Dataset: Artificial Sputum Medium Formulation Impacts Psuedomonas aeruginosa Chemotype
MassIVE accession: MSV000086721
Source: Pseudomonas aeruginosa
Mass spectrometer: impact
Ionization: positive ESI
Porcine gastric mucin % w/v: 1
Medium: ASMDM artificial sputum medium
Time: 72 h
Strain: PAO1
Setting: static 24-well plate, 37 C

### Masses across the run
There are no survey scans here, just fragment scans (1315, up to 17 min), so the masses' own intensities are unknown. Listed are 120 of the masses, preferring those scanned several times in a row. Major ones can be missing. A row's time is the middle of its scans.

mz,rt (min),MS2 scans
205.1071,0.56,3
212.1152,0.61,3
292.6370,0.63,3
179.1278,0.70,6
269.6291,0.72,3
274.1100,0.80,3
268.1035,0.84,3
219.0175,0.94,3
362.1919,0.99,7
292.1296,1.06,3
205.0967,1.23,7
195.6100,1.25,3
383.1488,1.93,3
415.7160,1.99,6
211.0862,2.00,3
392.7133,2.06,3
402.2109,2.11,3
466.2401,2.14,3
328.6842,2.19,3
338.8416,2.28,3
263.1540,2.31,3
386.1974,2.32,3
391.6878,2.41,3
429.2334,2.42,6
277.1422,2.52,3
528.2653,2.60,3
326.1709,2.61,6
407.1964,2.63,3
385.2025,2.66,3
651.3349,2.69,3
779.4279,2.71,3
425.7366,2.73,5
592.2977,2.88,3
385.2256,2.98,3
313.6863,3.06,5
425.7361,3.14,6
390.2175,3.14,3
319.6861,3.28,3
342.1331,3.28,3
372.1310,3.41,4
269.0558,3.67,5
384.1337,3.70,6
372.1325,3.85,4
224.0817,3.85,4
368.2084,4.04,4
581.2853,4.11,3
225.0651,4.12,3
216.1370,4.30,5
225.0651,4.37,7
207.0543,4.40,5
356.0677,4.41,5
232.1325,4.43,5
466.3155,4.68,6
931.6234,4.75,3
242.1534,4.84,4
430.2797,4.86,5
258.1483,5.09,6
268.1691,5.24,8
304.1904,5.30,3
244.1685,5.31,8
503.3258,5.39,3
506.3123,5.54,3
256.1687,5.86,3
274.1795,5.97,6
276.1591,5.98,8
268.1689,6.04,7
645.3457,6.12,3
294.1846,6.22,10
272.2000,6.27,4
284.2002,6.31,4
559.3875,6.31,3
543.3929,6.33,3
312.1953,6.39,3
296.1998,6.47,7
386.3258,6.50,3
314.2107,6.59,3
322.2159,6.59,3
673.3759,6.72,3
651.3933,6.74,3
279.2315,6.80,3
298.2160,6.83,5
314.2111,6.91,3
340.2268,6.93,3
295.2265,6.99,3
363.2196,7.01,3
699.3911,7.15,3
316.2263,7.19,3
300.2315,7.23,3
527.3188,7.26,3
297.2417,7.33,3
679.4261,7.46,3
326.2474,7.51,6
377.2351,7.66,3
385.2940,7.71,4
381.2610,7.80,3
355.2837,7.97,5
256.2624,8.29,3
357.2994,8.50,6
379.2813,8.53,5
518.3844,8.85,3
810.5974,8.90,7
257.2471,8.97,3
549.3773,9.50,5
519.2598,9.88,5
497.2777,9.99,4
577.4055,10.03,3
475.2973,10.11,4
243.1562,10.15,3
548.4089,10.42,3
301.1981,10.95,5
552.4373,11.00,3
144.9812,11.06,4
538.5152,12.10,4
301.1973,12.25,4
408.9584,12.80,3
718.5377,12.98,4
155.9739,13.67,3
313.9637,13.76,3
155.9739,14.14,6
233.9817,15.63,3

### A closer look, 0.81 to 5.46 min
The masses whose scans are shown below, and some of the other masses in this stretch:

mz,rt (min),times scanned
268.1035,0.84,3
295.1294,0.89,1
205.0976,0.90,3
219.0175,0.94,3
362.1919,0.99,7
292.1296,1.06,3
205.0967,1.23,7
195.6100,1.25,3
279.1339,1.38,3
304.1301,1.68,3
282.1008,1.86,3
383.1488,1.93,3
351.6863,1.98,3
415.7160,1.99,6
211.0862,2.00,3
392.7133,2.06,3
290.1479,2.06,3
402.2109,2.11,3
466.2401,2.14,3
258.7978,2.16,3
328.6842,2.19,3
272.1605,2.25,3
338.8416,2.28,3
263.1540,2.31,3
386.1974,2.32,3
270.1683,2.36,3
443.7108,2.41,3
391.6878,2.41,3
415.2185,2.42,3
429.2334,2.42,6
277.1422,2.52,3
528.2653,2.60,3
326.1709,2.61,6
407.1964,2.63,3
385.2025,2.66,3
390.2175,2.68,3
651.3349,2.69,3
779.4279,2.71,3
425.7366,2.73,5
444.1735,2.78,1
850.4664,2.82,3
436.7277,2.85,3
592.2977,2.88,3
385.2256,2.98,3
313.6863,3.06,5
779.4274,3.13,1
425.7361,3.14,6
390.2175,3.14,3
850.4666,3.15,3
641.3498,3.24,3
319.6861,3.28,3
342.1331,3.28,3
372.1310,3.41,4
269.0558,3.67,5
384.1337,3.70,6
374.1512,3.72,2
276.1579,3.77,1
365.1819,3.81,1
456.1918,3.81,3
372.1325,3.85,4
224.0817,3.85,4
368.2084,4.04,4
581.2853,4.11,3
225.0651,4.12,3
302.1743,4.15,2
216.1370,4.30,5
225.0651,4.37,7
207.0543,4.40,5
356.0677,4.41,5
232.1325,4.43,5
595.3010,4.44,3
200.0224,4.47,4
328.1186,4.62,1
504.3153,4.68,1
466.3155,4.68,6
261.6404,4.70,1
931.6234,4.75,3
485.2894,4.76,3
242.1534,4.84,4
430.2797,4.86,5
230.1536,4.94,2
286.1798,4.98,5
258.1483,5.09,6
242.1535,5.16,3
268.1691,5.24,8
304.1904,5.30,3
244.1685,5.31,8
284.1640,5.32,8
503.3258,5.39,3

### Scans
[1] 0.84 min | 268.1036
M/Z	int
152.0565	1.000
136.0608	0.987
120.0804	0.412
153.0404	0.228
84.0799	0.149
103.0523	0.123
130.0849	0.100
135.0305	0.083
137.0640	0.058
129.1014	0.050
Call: Likely formula C10H13N5O4 ([M+H]+, ion C10H14N5O4+). Estimated probability 0.95.
Ranked candidates for C10H13N5O4 [M+H]+: 2'-Deoxyguanosine, N=c1nc(O)c2ncn(C3CC(O)C(CO)O3)c2[nH]1 0.20 | O=c1[nH]c(NC2CC(O)C(CO)O2)nc2nc[nH]c12 0.04 | none of these 0.76
Peaks: m/z 153.0404 C5H5N4O2+ | m/z 152.0565 C5H6N5O+ | m/z 136.0608 C5H6N5+ | m/z 135.0305 C5H3N4O+ | m/z 130.0849 C6H12NO2+ | m/z 120.0804 C8H10N+ | m/z 84.0799 C5H10N+

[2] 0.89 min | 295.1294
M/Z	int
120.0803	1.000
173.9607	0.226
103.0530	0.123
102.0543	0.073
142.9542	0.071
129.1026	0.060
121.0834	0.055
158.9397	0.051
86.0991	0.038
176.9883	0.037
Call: Likely formula C14H18N2O5 ([M+H]+, ion C14H19N2O5+). This scan alone may not settle the call. Estimated probability 0.77.
Peaks: m/z 129.1026 C6H13N2O+ | m/z 120.0803 C8H10N+ | m/z 103.0530 C8H7+ | m/z 102.0543 C4H8NO2+

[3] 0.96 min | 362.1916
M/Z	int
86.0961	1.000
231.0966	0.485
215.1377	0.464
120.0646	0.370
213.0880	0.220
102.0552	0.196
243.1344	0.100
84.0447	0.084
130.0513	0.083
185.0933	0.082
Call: Likely formula C15H27N3O7 ([M+H]+, ion C15H28N3O7+). Estimated probability 0.98.
Peaks: m/z 231.0966 C9H15N2O5+ | m/z 215.1377 C10H19N2O3+ | m/z 213.0880 C12H11N3O+• | m/z 120.0646 C4H10NO3+ | m/z 102.0552 C4H8NO2+ | m/z 86.0961 C5H12N+ | m/z 84.0447 C4H6NO+

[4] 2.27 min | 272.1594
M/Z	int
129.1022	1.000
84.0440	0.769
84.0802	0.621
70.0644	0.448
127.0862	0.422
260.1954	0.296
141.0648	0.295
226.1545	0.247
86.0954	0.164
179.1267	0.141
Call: Tentative composition C12H22N3O4+. Estimated probability 0.50.
Peaks: m/z 226.1545 C11H20N3O2+ (loss of CH2O2) | m/z 179.1267 C8H19O4+ (loss of C4H3N3) | m/z 141.0648 C6H9N2O2+ | m/z 129.1022 C6H13N2O+ | m/z 127.0862 C6H11N2O+ | m/z 86.0954 C5H12N+ | m/z 84.0802 C5H10N+ | m/z 84.0440 C4H6NO+ | m/z 70.0644 C4H8N+

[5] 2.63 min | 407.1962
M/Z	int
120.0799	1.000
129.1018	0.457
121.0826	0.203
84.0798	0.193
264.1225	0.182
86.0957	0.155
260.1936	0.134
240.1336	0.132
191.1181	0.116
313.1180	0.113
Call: C21H28FN2O5+ fits the precursor's mass; [M+H]+ of C21H27FN2O5. Structure not assigned.
Peaks: m/z 313.1180 C14H18FN2O5+ (loss of C7H10) | m/z 260.1936 C18H25F+• | m/z 240.1336 C13H20O4+• | m/z 129.1018 C6H13N2O+ | m/z 120.0799 C8H10N+ | m/z 86.0957 C5H12N+ | m/z 84.0798 C5H10N+

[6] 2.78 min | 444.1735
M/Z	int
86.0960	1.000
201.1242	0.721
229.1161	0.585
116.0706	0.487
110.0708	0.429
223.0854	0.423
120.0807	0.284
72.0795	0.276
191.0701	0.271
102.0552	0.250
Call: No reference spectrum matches. Formula: undetermined. By mass alone: 120.0807 C8H10N+, 116.0706 C5H10NO2+, 110.0708 C5H8N3+, 102.0552 C4H8NO2+, 86.0960 C5H12N+.

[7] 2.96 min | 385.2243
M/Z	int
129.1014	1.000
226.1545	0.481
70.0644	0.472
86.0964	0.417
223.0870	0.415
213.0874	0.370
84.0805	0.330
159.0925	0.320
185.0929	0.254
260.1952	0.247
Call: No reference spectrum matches. Formula: undetermined. By mass alone: 86.0964 C5H12N+, 84.0805 C5H10N+, 70.0644 C4H8N+.

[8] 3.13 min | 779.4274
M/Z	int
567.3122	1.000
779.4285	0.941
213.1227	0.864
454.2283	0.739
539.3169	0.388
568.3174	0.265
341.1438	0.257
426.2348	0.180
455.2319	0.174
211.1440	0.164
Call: Tentative composition C36H59N8O11+. Another ion of the same compound would help confirm this. Estimated probability 0.61.
Peaks: m/z 779.4285 C36H59N8O11+ (precursor) | m/z 213.1227 C10H17N2O3+ | m/z 211.1440 C11H19N2O2+

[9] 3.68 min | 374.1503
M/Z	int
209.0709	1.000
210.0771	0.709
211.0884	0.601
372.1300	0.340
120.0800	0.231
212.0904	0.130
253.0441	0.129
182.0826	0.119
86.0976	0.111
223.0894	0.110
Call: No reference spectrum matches. Formula: undetermined. By mass alone: 120.0800 C8H10N+.

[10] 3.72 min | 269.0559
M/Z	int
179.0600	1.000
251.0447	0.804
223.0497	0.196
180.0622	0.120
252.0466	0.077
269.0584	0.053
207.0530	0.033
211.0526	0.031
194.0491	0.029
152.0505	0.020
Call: Tentatively Phenazine-1,6-dicarboxylic acid, O=C(O)c1cccc2nc3c(C(=O)O)cccc3nc12 or a related isomer (C14H8N2O4, [M+H]+). This scan alone may not settle the call. Estimated probability 0.54.
Ranked candidates for C14H8N2O4 [M+H]+: Phenazine-1,6-dicarboxylic acid, O=C(O)c1cccc2nc3c(C(=O)O)cccc3nc12 0.18 | phenazine-1,4-dicarboxylic acid, O=C(O)c1ccc(C(=O)O)c2nc3ccccc3nc12 0.04 | phenazine-1,8-dicarboxylic acid, O=C(O)c1ccc2nc3cccc(C(=O)O)c3nc2c1 0.04 | phenazine-1,9-dicarboxylic acid, O=C(O)c1cccc2nc3cccc(C(=O)O)c3nc12 0.03 | none of these 0.71
Peaks: m/z 223.0497 C13H7N2O2+ (loss of CH2O2) | m/z 179.0600 C12H7N2+ (loss of C2H2O4)

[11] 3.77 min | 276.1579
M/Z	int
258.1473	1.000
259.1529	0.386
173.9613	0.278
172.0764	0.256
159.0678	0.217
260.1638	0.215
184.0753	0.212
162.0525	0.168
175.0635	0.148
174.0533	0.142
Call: Tentative composition C16H22NO3+.

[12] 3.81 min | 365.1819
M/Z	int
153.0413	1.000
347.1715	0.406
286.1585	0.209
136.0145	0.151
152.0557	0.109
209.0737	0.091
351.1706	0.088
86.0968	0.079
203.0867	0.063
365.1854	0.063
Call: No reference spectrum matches. Formula: undetermined. Mass differences fit H2O to 347.1715. By mass alone: 86.0968 C5H12N+.

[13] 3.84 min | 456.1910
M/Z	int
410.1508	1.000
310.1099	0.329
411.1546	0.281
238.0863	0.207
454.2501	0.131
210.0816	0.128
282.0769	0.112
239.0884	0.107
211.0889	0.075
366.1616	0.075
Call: Tentative composition C24H27FN3O5+. This scan alone may not settle the call.

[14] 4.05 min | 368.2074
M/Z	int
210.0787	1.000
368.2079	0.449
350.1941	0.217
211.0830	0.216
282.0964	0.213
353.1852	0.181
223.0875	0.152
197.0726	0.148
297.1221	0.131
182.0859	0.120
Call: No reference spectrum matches. Formula: undetermined.

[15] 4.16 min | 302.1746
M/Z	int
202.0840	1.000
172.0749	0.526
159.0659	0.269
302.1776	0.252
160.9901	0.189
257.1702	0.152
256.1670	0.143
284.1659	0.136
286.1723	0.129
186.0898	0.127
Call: Tentative composition C18H24NO3+. Some main peaks are unassigned, so the spectrum may be mixed.

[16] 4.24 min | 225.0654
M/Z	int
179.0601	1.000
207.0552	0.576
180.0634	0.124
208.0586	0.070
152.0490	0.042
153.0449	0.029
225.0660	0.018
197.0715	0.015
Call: [M+H]+ of phenazine-1-carboxylic acid (C13H8N2O2); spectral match. O=C(O)c1cccc2nc3ccccc3nc12.
Peaks: m/z 225.0660 C13H9N2O2+ (precursor) | m/z 207.0552 C13H7N2O+ (loss of H2O) | m/z 179.0601 C12H7N2+ (loss of CH2O2) | m/z 152.0490 C11H6N+ (loss of C2H3NO2)

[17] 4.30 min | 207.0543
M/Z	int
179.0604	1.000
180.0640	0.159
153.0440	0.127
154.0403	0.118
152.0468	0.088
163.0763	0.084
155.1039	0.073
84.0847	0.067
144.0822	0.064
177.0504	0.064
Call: Elutes with scan 16, and together they fit one molecule, C13H8N2O2, as [M+H]+ there and [M+H-H2O]+ here. Tentatively phenazine-1-carboxylic acid, O=C(O)c1cccc2nc3ccccc3nc12 (C13H8N2O2, [M+H-H2O]+). This scan alone may not settle the call. Estimated probability 0.63.
Ranked candidates for C13H8N2O2 [M+H-H2O]+: phenazine-1-carboxylic acid, O=C(O)c1cccc2nc3ccccc3nc12 0.63 | phenazin-1-yl formate, O=COc1cccc2nc3ccccc3nc12 0.09 | none of these 0.28
Peaks: m/z 179.0604 C12H7N2+ (loss of CO) | m/z 154.0403 C11H6O+•

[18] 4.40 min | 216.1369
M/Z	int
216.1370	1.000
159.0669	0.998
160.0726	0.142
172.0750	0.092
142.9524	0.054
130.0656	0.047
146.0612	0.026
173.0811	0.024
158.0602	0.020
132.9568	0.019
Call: Tentatively Pseudane V, CCCCCc1cc(=O)c2ccccc2[nH]1 (C14H17NO, [M+H]+). Estimated probability 0.54. Class: Quinolines and derivatives. This scan alone may not settle the call.
Ranked candidates for C14H17NO [M+H]+: Pseudane V, CCCCCc1cc(=O)c2ccccc2[nH]1 0.54 | 2-isopentylquinoline-4-one, CC(C)CCc1cc(=O)c2ccccc2[nH]1 0.07 | none of these 0.39
Peaks: m/z 216.1370 C14H18NO+ (precursor) | m/z 172.0750 C11H10NO+ (loss of C3H8) | m/z 159.0669 C10H9NO+• | m/z 130.0656 C9H8N+ (loss of C5H10O)

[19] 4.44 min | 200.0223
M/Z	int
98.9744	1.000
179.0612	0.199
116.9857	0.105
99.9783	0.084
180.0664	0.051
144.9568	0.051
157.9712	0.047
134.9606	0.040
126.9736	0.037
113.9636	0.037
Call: Reads as inorganic or metal-containing ion. Estimated probability 0.80.

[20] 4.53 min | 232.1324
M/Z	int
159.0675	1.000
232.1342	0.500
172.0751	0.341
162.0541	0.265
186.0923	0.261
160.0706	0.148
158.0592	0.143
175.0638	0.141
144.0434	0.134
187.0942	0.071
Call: Tentatively 1-hydroxy-2-pentylquinolin-4-one, CCCCCc1cc(=O)c2ccccc2n1O (C14H17NO2, [M+H]+). Estimated probability 0.58. Class: Quinolines and derivatives.
Ranked candidates for C14H17NO2 [M+H]+: 1-hydroxy-2-pentylquinolin-4-one, CCCCCc1cc(=O)c2ccccc2n1O 0.58 | none of these 0.42
Peaks: m/z 232.1342 C14H18NO2+ (precursor) | m/z 172.0751 C11H10NO+ (loss of C3H8O) | m/z 162.0541 C9H8NO2+ (loss of C5H10) | m/z 159.0675 C10H9NO+• | m/z 158.0592 C10H8NO+ (loss of C4H10O) | m/z 144.0434 C9H6NO+ (loss of C5H12O)

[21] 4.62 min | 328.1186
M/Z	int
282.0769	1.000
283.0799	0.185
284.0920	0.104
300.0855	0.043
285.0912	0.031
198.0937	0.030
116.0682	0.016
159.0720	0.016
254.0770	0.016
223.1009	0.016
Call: Tentative composition C18H18NO5+. This scan alone may not settle the call.

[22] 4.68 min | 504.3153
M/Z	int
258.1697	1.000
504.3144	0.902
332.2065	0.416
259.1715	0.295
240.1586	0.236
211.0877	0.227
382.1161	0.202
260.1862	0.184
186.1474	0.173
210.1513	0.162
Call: Tentative composition C25H46NO9+.

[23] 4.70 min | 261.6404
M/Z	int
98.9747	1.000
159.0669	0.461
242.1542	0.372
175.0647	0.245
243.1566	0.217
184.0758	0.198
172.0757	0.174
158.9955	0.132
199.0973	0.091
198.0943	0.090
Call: Reads as inorganic or metal-containing ion. This scan alone may not settle the call. Estimated probability 0.78.

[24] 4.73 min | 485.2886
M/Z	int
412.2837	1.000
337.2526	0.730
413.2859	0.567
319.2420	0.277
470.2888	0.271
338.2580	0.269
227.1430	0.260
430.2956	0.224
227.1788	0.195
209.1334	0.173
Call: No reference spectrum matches. Formula: undetermined.

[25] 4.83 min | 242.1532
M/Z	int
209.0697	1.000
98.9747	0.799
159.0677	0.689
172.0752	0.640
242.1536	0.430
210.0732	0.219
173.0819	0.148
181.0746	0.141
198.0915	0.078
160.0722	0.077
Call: Ion formula C16H20NO+; adduct and structure open. Some main peaks are unassigned, so the spectrum may be mixed.

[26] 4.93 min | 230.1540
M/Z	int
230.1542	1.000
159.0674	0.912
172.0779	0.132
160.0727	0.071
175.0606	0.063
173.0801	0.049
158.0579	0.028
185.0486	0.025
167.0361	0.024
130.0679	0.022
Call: Likely formula C15H19NO ([M+H]+, ion C15H20NO+). This scan alone may not settle the call. Estimated probability 0.87.
Ranked candidates for C15H19NO [M+H]+: 2-hexyl-1H-quinolin-4-one, CCCCCCc1cc(=O)c2ccccc2[nH]1 (in silico) 0.11 | CC(C)CCCc1cc(=O)c2ccccc2[nH]1 (in silico) 0.04 | none of these 0.85
Peaks: m/z 230.1542 C15H20NO+ (precursor) | m/z 159.0674 C10H9NO+•

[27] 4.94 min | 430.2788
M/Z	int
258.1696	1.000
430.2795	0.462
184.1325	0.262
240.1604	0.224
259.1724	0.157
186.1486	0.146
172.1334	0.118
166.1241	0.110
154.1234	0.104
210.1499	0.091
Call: Tentative composition C23H36N5O3+. This scan alone may not settle the call. Estimated probability 0.69.
Peaks: m/z 430.2795 C23H36N5O3+ (precursor) | m/z 258.1696 C14H20N5+ | m/z 240.1604 C16H20N2+• | m/z 186.1486 C10H20NO2+ | m/z 184.1325 C10H18NO2+ | m/z 172.1334 C9H18NO2+

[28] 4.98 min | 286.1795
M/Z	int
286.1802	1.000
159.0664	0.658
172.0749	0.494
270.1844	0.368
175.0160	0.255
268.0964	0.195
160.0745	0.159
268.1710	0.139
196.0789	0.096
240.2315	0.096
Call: Tentative composition C18H24NO2+. This scan alone may not settle the call. Estimated probability 0.87.
Ranked candidates for C18H23NO2 [M+H]+: CC(=O)CCCCCCCc1cc(=O)c2ccccc2[nH]1 0.13 | CCCCCCC(=O)CCc1cc(=O)c2ccccc2[nH]1 (in silico) 0.05 | none of these 0.82
Peaks: m/z 286.1802 C18H24NO2+ (precursor) | m/z 172.0749 C11H10NO+ | m/z 160.0745 C10H10NO+ | m/z 159.0664 C10H9NO+•

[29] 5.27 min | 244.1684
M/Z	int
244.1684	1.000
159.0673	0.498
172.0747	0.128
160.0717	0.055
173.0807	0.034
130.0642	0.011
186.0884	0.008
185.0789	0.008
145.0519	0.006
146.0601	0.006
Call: Best structure, with high confidence: HHQ, CCCCCCCc1cc(=O)c2ccccc2[nH]1 (C16H21NO, [M+H]+). Estimated probability 1.00.
Ranked candidates for C16H21NO [M+H]+: HHQ, CCCCCCCc1cc(=O)c2ccccc2[nH]1 1.00 | none of these 0.00
Peaks: m/z 244.1684 C16H22NO+ (precursor) | m/z 172.0747 C11H10NO+ (loss of C5H12) | m/z 159.0673 C10H9NO+•

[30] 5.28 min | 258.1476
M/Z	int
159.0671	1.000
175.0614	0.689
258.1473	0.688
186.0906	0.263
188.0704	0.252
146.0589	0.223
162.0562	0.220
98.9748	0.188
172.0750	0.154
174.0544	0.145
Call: Likely formula C16H19NO2 ([M+H]+, ion C16H20NO2+). Estimated probability 0.92. Class: Quinolines and derivatives.
Peaks: m/z 258.1473 C16H20NO2+ (precursor) | m/z 188.0704 C11H10NO2+ (loss of C5H10) | m/z 186.0906 C12H12NO+ (loss of C4H8O) | m/z 175.0614 C10H9NO2+• | m/z 174.0544 C10H8NO2+ (loss of C6H12) | m/z 172.0750 C11H10NO+ (loss of C5H10O) | m/z 159.0671 C10H9NO+• | m/z 146.0589 C9H8NO+

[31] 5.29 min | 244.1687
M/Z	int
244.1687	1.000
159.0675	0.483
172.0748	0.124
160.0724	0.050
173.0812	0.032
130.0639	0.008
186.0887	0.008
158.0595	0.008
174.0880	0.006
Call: Best structure, with high confidence: HHQ, CCCCCCCc1cc(=O)c2ccccc2[nH]1 (C16H21NO, [M+H]+). Estimated probability 1.00.
Ranked candidates for C16H21NO [M+H]+: HHQ, CCCCCCCc1cc(=O)c2ccccc2[nH]1 1.00 | none of these 0.00
Peaks: m/z 244.1687 C16H22NO+ (precursor) | m/z 172.0748 C11H10NO+ (loss of C5H12) | m/z 159.0675 C10H9NO+•

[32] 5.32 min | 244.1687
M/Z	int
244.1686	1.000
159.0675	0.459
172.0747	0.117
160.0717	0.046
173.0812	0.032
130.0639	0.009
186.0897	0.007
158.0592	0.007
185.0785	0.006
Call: Best structure, with high confidence: HHQ, CCCCCCCc1cc(=O)c2ccccc2[nH]1 (C16H21NO, [M+H]+). Estimated probability 1.00.
Ranked candidates for C16H21NO [M+H]+: HHQ, CCCCCCCc1cc(=O)c2ccccc2[nH]1 1.00 | none of these 0.00
Peaks: m/z 244.1686 C16H22NO+ (precursor) | m/z 172.0747 C11H10NO+ (loss of C5H12) | m/z 159.0675 C10H9NO+•

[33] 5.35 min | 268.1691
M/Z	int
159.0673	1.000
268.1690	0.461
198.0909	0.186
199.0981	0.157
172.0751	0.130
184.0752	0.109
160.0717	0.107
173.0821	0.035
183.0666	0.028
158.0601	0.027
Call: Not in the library, but it fragments like 2-(hept-2-en-1-yl)quinolin-4(1H)-one (CCCCC=CCc1cc(=O)c2ccccc2[nH]1) offset by +26.0157 = +C2H2. (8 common, 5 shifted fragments) That gives C18H21NO ([M+H]+). Suggests C2H2 more (two carbons and a double bond). The scaffold is a hypothesis.
Peaks: m/z 268.1690 C18H22NO+ (precursor) | m/z 199.0981 C13H13NO+• | m/z 198.0909 C13H12NO+ (loss of C5H10) | m/z 184.0752 C12H10NO+ (loss of C6H12) | m/z 172.0751 C11H10NO+ (loss of C7H12) | m/z 159.0673 C10H9NO+• | m/z 158.0601 C10H8NO+

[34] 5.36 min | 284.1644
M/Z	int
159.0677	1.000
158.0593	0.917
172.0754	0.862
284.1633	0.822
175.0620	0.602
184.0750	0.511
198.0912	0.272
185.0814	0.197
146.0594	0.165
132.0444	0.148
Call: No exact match. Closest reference: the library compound, CCCCCC=CCc1c(C)c(O)c2ccccc2[n+]1[O-] ([M+H]+ 286.1802), shifted by -2.0157 (-H2). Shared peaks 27, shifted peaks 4. That gives C18H21NO2 ([M+H]+). Likely change: two fewer hydrogens (one more ring or double bond). The formula is firmer than the structure.
Peaks: m/z 284.1633 C18H22NO2+ (precursor) | m/z 198.0912 C13H12NO+ (loss of C5H10O) | m/z 184.0750 C12H10NO+ | m/z 175.0620 C10H9NO2+• | m/z 172.0754 C11H10NO+ | m/z 159.0677 C10H9NO+• | m/z 158.0593 C10H8NO+ | m/z 146.0594 C9H8NO+ | m/z 132.0444 C8H6NO+

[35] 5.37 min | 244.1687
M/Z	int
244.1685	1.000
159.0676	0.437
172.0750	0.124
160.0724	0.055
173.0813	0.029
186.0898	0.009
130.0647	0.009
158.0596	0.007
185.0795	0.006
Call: Best structure, with high confidence: HHQ, CCCCCCCc1cc(=O)c2ccccc2[nH]1 (C16H21NO, [M+H]+). Estimated probability 1.00. Class: Quinolines and derivatives.
Ranked candidates for C16H21NO [M+H]+: HHQ, CCCCCCCc1cc(=O)c2ccccc2[nH]1 1.00 | none of these 0.00
Peaks: m/z 244.1685 C16H22NO+ (precursor) | m/z 172.0750 C11H10NO+ (loss of C5H12) | m/z 159.0676 C10H9NO+•

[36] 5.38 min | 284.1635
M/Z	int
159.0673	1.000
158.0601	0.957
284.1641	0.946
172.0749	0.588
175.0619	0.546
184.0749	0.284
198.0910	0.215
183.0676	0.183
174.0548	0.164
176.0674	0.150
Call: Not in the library, but it fragments like a known compound (CCCCCC=CCc1c(C)c(O)c2ccccc2[n+]1[O-]) offset by -2.0157 = -H2. (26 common, 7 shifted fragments) That gives C18H21NO2 ([M+H]+). Suggests two fewer hydrogens (one more ring or double bond). The link is tentative.
Peaks: m/z 284.1641 C18H22NO2+ (precursor) | m/z 198.0910 C13H12NO+ (loss of C5H10O) | m/z 184.0749 C12H10NO+ | m/z 183.0676 C12H9NO+• | m/z 175.0619 C10H9NO2+• | m/z 174.0548 C10H8NO2+ | m/z 172.0749 C11H10NO+ | m/z 159.0673 C10H9NO+• | m/z 158.0601 C10H8NO+

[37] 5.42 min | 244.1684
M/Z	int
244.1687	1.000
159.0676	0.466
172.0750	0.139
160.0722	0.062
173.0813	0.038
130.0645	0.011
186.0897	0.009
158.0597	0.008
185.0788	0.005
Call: Best structure, with high confidence: HHQ, CCCCCCCc1cc(=O)c2ccccc2[nH]1 (C16H21NO, [M+H]+). Estimated probability 1.00.
Ranked candidates for C16H21NO [M+H]+: HHQ, CCCCCCCc1cc(=O)c2ccccc2[nH]1 1.00 | none of these 0.00
Peaks: m/z 244.1687 C16H22NO+ (precursor) | m/z 172.0750 C11H10NO+ (loss of C5H12) | m/z 159.0676 C10H9NO+•

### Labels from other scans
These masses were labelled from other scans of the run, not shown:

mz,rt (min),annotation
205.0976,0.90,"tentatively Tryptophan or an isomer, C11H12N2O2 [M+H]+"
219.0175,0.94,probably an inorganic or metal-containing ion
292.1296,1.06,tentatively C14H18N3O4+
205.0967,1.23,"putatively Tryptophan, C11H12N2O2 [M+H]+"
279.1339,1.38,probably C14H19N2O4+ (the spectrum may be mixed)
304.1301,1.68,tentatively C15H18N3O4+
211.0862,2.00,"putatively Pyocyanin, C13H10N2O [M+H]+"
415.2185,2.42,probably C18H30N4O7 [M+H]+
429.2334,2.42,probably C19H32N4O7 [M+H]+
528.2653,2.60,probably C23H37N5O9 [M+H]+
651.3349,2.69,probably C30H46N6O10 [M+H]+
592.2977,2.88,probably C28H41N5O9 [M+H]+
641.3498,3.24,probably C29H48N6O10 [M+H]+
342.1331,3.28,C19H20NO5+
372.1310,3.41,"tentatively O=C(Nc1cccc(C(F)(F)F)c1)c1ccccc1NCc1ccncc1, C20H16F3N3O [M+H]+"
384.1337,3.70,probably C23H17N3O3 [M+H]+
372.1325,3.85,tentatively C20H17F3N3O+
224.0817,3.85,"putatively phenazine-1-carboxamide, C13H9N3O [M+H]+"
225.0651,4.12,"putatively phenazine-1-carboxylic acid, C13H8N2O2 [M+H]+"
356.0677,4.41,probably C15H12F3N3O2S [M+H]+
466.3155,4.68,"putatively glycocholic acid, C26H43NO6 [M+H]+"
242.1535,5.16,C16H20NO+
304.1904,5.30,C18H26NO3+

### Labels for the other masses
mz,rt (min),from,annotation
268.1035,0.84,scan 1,probably C10H13N5O4 [M+H]+
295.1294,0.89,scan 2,probably C14H18N2O5 [M+H]+
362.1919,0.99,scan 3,probably C15H27N3O7 [M+H]+
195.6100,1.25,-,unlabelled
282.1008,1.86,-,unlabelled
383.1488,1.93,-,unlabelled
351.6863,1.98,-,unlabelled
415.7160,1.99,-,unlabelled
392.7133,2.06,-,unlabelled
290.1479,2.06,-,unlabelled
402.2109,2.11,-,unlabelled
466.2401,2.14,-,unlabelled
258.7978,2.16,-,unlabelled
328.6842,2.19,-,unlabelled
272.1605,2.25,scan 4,tentatively C12H22N3O4+
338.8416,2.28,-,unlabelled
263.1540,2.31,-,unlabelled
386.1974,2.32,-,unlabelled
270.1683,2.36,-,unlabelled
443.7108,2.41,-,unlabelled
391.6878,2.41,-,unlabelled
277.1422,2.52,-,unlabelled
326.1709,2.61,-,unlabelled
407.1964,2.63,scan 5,probably C21H27FN2O5 [M+H]+
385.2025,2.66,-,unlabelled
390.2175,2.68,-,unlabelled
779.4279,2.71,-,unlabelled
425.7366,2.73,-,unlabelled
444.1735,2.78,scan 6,unlabelled
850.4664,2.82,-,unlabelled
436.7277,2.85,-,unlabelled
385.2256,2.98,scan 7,unlabelled
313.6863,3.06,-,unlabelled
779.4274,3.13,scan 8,tentatively C36H59N8O11+
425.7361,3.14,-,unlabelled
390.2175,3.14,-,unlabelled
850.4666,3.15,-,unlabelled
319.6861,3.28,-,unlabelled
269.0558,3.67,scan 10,"tentatively Phenazine-1,6-dicarboxylic acid or an isomer, C14H8N2O4 [M+H]+"
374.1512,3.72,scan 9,unlabelled
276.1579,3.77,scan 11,tentatively C16H22NO3+
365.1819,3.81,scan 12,unlabelled
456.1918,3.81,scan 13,tentatively C24H27FN3O5+
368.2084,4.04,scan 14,unlabelled
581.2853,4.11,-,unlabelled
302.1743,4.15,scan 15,tentatively C18H24NO3+ (the spectrum may be mixed)
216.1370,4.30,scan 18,"tentatively Pseudane V, C14H17NO [M+H]+"
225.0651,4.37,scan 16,"putatively phenazine-1-carboxylic acid, C13H8N2O2 [M+H]+"
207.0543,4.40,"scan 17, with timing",probably [M+H-H2O]+ of the molecule that gives 225.0651 (putatively phenazine-1-carboxylic acid)
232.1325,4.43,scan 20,"tentatively 1-hydroxy-2-pentylquinolin-4-one, C14H17NO2 [M+H]+"
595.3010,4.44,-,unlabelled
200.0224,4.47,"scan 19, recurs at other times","probably an inorganic or metal-containing ion (perhaps background, or a peak's tail)"
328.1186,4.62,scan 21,tentatively C18H18NO5+
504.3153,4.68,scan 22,tentatively C25H46NO9+
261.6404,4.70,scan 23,probably an inorganic or metal-containing ion
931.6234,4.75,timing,probably [2M+H]+ of the molecule that gives 466.3155 (putatively glycocholic acid)
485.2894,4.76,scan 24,unlabelled
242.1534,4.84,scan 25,probably C16H20NO+ (the spectrum may be mixed)
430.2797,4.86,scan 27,tentatively C23H36N5O3+
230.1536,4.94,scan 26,probably C15H19NO [M+H]+
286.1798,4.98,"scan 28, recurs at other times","tentatively C18H24NO2+ (perhaps background, or a peak's tail)"
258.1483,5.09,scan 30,probably C16H19NO2 [M+H]+
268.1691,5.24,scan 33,probably C18H21NO [M+H]+
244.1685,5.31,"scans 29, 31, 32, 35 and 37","HHQ, C16H21NO [M+H]+"
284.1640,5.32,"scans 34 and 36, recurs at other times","probably C18H21NO2 [M+H]+ (perhaps background, or a peak's tail)"
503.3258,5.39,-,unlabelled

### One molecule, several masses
- At 4.37 min, 2 masses probably come from one molecule, putatively phenazine-1-carboxylic acid (C13H8N2O2): 225.0651 [M+H]+ and 207.0543 [M+H-H2O]+.
- At 4.68 min, 2 masses probably come from one molecule, putatively glycocholic acid (C26H43NO6): 466.3155 [M+H]+ and 931.6234 [2M+H]+.